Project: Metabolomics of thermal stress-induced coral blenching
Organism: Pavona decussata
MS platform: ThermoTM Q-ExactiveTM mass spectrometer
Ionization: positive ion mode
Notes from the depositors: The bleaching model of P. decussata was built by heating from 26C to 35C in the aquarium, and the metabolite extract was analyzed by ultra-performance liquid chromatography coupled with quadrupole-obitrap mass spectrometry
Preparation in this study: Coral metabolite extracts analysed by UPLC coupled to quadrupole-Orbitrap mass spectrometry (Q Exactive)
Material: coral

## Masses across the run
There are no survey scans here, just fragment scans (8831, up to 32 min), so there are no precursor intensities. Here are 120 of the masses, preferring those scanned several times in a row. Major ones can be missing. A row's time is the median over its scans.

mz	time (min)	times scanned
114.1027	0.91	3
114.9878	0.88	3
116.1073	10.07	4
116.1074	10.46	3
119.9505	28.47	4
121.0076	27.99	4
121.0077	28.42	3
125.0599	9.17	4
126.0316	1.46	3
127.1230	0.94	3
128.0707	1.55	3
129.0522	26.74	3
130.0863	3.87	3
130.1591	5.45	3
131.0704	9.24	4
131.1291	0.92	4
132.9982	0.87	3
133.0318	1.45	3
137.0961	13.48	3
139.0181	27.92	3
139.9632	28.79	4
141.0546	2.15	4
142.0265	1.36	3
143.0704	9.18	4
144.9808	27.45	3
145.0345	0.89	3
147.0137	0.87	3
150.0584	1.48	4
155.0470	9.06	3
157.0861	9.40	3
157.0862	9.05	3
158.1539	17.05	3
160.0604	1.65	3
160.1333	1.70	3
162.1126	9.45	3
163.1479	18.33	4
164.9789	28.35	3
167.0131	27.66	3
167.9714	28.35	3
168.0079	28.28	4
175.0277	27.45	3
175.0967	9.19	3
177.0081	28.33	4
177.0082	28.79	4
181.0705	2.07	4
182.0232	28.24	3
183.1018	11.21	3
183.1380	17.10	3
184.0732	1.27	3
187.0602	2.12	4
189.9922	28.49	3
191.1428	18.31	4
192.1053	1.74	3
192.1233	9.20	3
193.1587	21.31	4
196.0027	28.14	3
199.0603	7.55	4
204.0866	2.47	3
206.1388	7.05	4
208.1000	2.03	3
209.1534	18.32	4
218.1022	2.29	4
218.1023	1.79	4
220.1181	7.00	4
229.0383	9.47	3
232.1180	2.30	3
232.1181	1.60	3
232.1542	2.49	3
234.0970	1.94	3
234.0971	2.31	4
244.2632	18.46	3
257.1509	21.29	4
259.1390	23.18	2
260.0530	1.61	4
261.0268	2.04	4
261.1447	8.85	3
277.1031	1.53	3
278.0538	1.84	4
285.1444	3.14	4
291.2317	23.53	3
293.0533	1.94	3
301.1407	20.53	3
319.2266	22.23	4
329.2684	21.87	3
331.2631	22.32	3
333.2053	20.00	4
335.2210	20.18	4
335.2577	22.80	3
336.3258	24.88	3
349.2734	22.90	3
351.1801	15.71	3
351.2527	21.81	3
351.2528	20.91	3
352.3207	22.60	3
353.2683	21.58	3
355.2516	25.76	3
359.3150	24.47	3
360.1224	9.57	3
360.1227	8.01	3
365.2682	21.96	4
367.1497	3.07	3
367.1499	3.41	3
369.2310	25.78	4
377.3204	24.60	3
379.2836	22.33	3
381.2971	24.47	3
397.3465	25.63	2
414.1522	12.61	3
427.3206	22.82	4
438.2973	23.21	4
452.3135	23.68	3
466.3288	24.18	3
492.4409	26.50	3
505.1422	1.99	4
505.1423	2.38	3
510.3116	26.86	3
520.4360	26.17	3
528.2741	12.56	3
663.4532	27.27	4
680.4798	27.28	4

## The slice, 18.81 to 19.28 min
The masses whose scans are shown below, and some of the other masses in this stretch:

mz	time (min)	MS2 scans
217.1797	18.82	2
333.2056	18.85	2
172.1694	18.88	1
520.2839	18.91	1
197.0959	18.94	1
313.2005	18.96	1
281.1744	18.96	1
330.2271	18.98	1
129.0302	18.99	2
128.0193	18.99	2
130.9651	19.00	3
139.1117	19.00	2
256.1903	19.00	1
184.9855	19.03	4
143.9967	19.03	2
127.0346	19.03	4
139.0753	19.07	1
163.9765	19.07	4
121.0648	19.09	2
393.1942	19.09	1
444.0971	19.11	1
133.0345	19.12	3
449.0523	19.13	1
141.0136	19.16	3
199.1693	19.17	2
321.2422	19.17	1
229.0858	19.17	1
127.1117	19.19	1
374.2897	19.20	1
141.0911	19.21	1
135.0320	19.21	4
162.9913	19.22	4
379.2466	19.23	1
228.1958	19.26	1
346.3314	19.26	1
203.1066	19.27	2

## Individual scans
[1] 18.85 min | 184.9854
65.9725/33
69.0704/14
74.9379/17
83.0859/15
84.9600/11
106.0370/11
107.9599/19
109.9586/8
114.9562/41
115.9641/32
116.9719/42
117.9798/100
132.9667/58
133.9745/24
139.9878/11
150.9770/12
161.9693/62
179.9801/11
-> Reads as inorganic or metal-containing ion. (p = 0.80)

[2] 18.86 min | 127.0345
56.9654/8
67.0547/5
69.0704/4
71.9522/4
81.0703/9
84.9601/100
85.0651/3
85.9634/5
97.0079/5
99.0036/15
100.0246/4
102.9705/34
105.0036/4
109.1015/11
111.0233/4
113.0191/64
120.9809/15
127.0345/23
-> Precursor loses C2H4 to 99.0036. By mass alone: 67.0547 C5H7+. No formula scored well. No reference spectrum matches.

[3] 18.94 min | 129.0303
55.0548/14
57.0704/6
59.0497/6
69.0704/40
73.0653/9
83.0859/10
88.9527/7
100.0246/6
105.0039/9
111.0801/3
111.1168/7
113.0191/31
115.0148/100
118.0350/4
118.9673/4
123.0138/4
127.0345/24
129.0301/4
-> No formula scored well. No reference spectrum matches.

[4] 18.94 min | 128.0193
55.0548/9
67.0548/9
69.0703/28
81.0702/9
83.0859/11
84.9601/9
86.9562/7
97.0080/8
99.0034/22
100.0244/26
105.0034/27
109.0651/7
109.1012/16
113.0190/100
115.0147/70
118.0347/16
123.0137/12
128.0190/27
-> Precursor loses CO to 100.0244. No formula scored well. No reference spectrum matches.

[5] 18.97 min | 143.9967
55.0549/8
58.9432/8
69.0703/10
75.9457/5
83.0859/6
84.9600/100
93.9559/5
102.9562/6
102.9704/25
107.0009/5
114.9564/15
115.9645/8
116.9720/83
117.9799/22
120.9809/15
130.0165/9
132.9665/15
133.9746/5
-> Reads as inorganic or metal-containing ion. (p = 0.80)

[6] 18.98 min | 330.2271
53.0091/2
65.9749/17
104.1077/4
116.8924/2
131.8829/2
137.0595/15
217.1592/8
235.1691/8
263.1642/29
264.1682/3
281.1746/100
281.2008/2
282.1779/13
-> Likely formula C17H28O5 ([M+NH4]+, ion C17H32NO5+). (p = 0.97).
Possible structures for C17H28O5 [M+NH4]+ (probability): COC(C)(C)CCCC(C)CC=C(C(=O)O)C(C)=CC(=O)O 0.19 | methyl 12-oxo-12-(2-oxooxolan-3-yl)dodecanoate, COC(=O)CCCCCCCCCCC(=O)C1CCOC1=O 0.05 | methyl 12-oxo-12-(5-oxooxolan-2-yl)dodecanoate, COC(=O)CCCCCCCCCCC(=O)C1CCC(=O)O1 0.04 | none of these 0.72
Peak assignments: 281.1746: C16H25O4+ | 263.1642: C16H23O3+ | 235.1691: C15H23O2+ | 217.1592: C15H21O+ | 137.0595: C8H9O2+

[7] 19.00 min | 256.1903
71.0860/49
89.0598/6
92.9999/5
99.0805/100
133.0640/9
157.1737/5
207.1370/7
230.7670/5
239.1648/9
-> Composition C14H26NO3+; not identified further. (p = 0.94).
Peak assignments: 239.1648: C14H23O3+ | 133.0640: C9H9O+ | 99.0805: C6H11O+ | 71.0860: C5H11+

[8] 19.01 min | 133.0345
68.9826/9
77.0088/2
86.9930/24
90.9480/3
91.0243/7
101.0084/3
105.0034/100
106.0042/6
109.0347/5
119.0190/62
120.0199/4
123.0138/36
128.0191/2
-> Probably not a sample metabolite as such: magnesium adduct ion, MgC3H9O4+. (p = 0.97)

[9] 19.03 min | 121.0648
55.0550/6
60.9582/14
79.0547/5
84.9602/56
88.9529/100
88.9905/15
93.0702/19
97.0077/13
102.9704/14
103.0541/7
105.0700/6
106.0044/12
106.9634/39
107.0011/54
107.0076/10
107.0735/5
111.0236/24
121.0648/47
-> Composition C8H9O+; not identified further. Another ion of the same compound would help confirm this. Much of the strong signal is not assigned to this ion.

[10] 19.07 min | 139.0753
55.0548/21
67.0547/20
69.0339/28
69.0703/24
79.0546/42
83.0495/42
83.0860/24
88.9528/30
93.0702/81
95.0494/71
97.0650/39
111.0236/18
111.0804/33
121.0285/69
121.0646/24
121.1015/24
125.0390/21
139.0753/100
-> Composition C8H11O2+; not identified further. (p = 1.00).
Peak assignments: 139.0753: precursor | 121.0646: C8H9O+ | 111.0804: C7H11O+ | 97.0650: C6H9O+ | 95.0494: C6H7O+ | 93.0702: C7H9+ | 83.0860: C6H11+ | 83.0495: C5H7O+ | 79.0546: C6H7+ | 69.0703: C5H9+ | 69.0339: C4H5O+ | 67.0547: C5H7+ | 55.0548: C4H7+

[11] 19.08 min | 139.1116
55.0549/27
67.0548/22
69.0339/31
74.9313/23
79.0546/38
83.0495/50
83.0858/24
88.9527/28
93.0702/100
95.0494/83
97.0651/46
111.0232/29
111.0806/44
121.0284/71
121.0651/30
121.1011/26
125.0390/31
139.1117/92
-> Composition C9H15O+; not identified further. (p = 1.00).
Peak assignments: 139.1117: precursor | 121.1011: C9H13+ | 111.0806: C7H11O+ | 97.0651: C6H9O+ | 95.0494: C6H7O+ | 93.0702: C7H9+ | 83.0858: C6H11+ | 83.0495: C5H7O+ | 79.0546: C6H7+ | 69.0339: C4H5O+ | 67.0548: C5H7+ | 55.0549: C4H7+

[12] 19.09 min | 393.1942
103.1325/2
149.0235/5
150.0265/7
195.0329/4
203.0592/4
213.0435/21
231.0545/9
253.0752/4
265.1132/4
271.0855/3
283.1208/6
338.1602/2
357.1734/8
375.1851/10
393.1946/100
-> Precursor loses H2O to 375.1851, 2 H2O to 357.1734. Formula candidates: C18H33O7S+ 0.22. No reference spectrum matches.

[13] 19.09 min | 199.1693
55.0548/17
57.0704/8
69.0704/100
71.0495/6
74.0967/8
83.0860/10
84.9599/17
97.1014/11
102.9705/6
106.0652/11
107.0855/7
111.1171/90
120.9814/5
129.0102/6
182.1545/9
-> Composition C12H23O2+; not identified further. (p = 1.00).
Possible structures (probability): CC(C)C(=O)OCC(C)(C)C(O)C(C)C as [M+H-H2O]+ 0.16 | (1-hydroxy-2,2,4-trimethylpentan-3-yl) 2-methylpropanoate, CC(C)C(=O)OC(C(C)C)C(C)(C)CO as [M+H-H2O]+ 0.07 | [(Z)-oct-5-enyl] 2-methylpropanoate, CCC=CCCCCOC(=O)C(C)C as [M+H]+ 0.04 | none of these 0.73
Peak assignments: 111.1171: C8H15+ | 107.0855: C8H11+ | 97.1014: C7H13+ | 83.0860: C6H11+ | 71.0495: C4H7O+ | 69.0704: C5H9+ | 57.0704: C4H9+ | 55.0548: C4H7+

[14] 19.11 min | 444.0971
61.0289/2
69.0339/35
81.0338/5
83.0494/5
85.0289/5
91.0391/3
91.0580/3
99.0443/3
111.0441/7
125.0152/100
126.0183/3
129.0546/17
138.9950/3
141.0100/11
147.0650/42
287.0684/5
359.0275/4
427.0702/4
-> Likely formula C20H20Cl2O6 ([M+NH4]+, ion C20H24Cl2NO6+). (p = 0.99).
Possible structures for C20H20Cl2O6 [M+NH4]+ (probability): OCC(O)C1OC(c2cccc(Cl)c2)OC2COC(c3cccc(Cl)c3)OC21 0.08 | OCC1OC(c2cccc(Cl)c2)OCC(O)C2OC(c3cccc(Cl)c3)OC12 0.05 | OCC(O)C1OC(c2ccc(Cl)cc2)OC2COC(c3ccc(Cl)cc3)OC21 0.05 | OC(C1COC(c2ccc(Cl)cc2)O1)C(O)C1COC(c2ccc(Cl)cc2)O1 0.04 | OCC(O)C1OC(c2ccc(Cl)cc2)OCC2OC(c3ccc(Cl)cc3)OC21 0.04 | none of these 0.74
Peak assignments: 427.0702: C20H21Cl2O6+ | 287.0684: C13H16ClO5+ | 147.0650: C6H11O4+ | 141.0100: C7H6ClO+ | 129.0546: C6H9O3+ | 125.0152: C7H6Cl+ | 111.0441: C6H7O2+ | 85.0289: C4H5O2+ | 83.0494: C5H7O+ | 81.0338: C5H5O+ | 69.0339: C4H5O+

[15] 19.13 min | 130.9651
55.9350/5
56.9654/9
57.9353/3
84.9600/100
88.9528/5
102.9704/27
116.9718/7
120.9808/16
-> Reads as inorganic or metal-containing ion. (p = 0.80)

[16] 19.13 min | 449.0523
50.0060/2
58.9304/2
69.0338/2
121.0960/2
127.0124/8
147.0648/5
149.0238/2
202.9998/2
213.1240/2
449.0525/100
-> Appears at about the same time as scan 14, and the two masses fit one molecule, C20H20Cl2O6, as [M+NH4]+ there and [M+Na]+ here. The ion is then C20H20Cl2NaO6+.

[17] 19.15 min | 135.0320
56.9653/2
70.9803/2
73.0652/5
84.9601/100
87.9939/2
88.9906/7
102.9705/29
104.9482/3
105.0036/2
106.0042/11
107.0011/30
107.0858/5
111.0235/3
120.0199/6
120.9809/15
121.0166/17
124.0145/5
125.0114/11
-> Probably not a sample metabolite as such: magnesium adduct ion, MgC3H11O2S+. (p = 0.85)

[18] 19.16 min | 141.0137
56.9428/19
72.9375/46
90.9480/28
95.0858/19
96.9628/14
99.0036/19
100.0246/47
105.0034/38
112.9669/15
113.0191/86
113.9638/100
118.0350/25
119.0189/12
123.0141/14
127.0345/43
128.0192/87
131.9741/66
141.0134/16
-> Reads as inorganic or metal-containing ion. A better scan would help confirm this. (p = 0.78)

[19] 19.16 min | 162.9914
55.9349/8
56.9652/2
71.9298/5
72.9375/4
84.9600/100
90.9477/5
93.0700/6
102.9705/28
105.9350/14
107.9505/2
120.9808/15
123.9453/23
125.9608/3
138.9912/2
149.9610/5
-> Reads as inorganic or metal-containing ion. (p = 0.80)

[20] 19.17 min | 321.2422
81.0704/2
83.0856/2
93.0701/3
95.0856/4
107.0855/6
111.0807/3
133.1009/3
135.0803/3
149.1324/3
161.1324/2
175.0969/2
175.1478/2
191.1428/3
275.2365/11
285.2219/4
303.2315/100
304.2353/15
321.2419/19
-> Likely formula C20H32O3 ([M+H]+, ion C20H33O3+). (p = 0.96).
Peak assignments: 321.2419: precursor | 303.2315: C20H31O2+ | 275.2365: C19H31O+ | 107.0855: C8H11+

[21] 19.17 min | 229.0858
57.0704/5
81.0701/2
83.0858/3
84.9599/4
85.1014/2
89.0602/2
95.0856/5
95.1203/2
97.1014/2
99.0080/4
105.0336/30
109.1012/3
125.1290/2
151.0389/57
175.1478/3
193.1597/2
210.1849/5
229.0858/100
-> Composition C14H13O3+; not identified further. (p = 1.00). Class: Benzene and substituted derivatives.
Peak assignments: 229.0858: precursor | 151.0389: C8H7O3+ | 105.0336: C7H5O+ | 99.0080: C4H3O3+ | 81.0701: C6H9+

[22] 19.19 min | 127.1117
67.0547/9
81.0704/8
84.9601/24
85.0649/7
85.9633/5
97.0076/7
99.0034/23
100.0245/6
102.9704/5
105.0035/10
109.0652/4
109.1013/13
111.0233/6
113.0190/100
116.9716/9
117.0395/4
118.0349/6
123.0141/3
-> Likely formula C8H14O ([M+H]+, ion C8H15O+). Much of the strong signal is not assigned to this ion.

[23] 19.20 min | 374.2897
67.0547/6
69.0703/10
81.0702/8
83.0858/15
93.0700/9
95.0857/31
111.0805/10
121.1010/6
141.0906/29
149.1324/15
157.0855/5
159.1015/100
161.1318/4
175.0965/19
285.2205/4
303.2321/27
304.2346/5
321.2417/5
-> A weak lead: FA 20:2;O3, C20H36O5, [M+NH4]+. (p = 0.58).
Peak assignments: 321.2417: C20H33O3+ | 303.2321: C20H31O2+ | 175.0965: C8H15O4+ | 161.1318: C12H17+ | 159.1015: C8H15O3+ | 157.0855: C8H13O3+ | 149.1324: C11H17+ | 141.0906: C8H13O2+ | 121.1010: C9H13+ | 111.0805: C7H11O+ | 95.0857: C7H11+ | 93.0700: C7H9+ | 83.0858: C6H11+ | 81.0702: C6H9+ | 69.0703: C5H9+ | 67.0547: C5H7+

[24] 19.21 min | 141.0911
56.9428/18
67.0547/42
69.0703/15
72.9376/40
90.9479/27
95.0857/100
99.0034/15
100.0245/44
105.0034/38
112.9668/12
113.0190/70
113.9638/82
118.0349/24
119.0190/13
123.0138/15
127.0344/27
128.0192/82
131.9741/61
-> Likely formula C8H12O2 ([M+H]+, ion C8H13O2+). Much of the strong signal is not assigned to this ion.

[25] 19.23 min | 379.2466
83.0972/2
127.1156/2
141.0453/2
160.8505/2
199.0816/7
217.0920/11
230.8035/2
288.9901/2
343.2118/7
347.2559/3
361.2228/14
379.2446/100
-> Elutes with scan 23, and the two masses fit one molecule, C20H36O5, as [M+NH4]+ there and [M+Na]+ here. So this ion is probably C20H36NaO5+.

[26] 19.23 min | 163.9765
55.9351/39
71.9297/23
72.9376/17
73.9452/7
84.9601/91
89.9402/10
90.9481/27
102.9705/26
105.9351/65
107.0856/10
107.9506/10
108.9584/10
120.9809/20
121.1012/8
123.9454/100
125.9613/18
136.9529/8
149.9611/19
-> Reads as inorganic or metal-containing ion. (p = 0.80)

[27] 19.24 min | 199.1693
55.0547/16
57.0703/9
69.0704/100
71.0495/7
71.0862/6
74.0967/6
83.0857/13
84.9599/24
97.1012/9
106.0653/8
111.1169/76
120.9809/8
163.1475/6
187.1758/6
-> Composition C12H23O2+; not identified further. (p = 1.00).
Possible structures (probability): CC(C)C(=O)OCC(C)(C)C(O)C(C)C as [M+H-H2O]+ 0.16 | (1-hydroxy-2,2,4-trimethylpentan-3-yl) 2-methylpropanoate, CC(C)C(=O)OC(C(C)C)C(C)(C)CO as [M+H-H2O]+ 0.07 | [(Z)-oct-5-enyl] 2-methylpropanoate, CCC=CCCCCOC(=O)C(C)C as [M+H]+ 0.04 | none of these 0.73
Peak assignments: 163.1475: C12H19+ | 111.1169: C8H15+ | 97.1012: C7H13+ | 83.0857: C6H11+ | 71.0862: C5H11+ | 71.0495: C4H7O+ | 69.0704: C5H9+ | 57.0703: C4H9+ | 55.0547: C4H7+

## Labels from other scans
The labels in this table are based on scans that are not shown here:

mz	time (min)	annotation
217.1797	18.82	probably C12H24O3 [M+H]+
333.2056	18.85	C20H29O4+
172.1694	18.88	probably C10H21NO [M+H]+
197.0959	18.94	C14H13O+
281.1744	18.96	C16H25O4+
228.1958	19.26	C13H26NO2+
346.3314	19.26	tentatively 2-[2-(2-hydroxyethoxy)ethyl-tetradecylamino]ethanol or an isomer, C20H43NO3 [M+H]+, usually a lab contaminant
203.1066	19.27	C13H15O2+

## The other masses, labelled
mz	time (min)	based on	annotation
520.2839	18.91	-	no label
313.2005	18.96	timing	probably [M+H]+ of the molecule that gives 330.2271 (C17H28O5)
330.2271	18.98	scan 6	probably C17H28O5 [M+NH4]+
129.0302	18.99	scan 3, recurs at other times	no label (perhaps background, or a peak's tail)
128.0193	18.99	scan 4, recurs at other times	no label (perhaps background, or a peak's tail)
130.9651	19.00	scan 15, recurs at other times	probably an inorganic or metal-containing ion (perhaps background, or a peak's tail)
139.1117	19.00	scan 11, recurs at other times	C9H15O+ (perhaps background, or a peak's tail)
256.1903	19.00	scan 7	C14H26NO3+
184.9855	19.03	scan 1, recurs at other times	probably an inorganic or metal-containing ion (perhaps background, or a peak's tail)
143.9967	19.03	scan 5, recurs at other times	probably an inorganic or metal-containing ion (perhaps background, or a peak's tail)
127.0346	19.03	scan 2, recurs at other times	no label (perhaps background, or a peak's tail)
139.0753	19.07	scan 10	C8H11O2+
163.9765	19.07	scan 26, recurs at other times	probably an inorganic or metal-containing ion (perhaps background, or a peak's tail)
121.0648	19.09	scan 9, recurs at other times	probably C8H9O+ (the spectrum may be mixed) (perhaps background, or a peak's tail)
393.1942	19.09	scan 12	no label
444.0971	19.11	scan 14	probably C20H20Cl2O6 [M+NH4]+
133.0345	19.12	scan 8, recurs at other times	probably a magnesium adduct ion (perhaps background, or a peak's tail)
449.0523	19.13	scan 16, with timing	probably [M+Na]+ of the molecule that gives 444.0971 (C20H20Cl2O6)
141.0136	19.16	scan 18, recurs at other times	probably an inorganic or metal-containing ion (perhaps background, or a peak's tail)
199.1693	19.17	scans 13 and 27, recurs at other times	C12H23O2+ (perhaps background, or a peak's tail)
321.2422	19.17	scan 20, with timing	probably [M+H-2H2O]+ of the molecule that gives 374.2897 (tentatively FA 20:2;O3)
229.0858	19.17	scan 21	C14H13O3+
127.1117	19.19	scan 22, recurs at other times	probably C8H14O [M+H]+ (the spectrum may be mixed) (perhaps background, or a peak's tail)
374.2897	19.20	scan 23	tentatively FA 20:2;O3, C20H36O5 [M+NH4]+
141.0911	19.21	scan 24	probably C8H12O2 [M+H]+ (the spectrum may be mixed)
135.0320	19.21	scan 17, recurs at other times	probably a magnesium adduct ion (perhaps background, or a peak's tail)
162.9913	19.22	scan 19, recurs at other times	probably an inorganic or metal-containing ion (perhaps background, or a peak's tail)
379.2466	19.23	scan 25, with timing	probably [M+Na]+ of the molecule that gives 374.2897 (tentatively FA 20:2;O3)

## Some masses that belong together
- At 18.98 min, 2 masses probably come from one molecule, C17H28O5: 330.2271 [M+NH4]+ and 313.2005 [M+H]+.
- At 19.11 min, 2 masses probably come from one molecule, C20H20Cl2O6: 444.0971 [M+NH4]+ and 449.0523 [M+Na]+.
- At 19.20 min, 3 masses probably come from one molecule, tentatively FA 20:2;O3 (C20H36O5): 374.2897 [M+NH4]+, 379.2466 [M+Na]+ and 321.2422 [M+H-2H2O]+.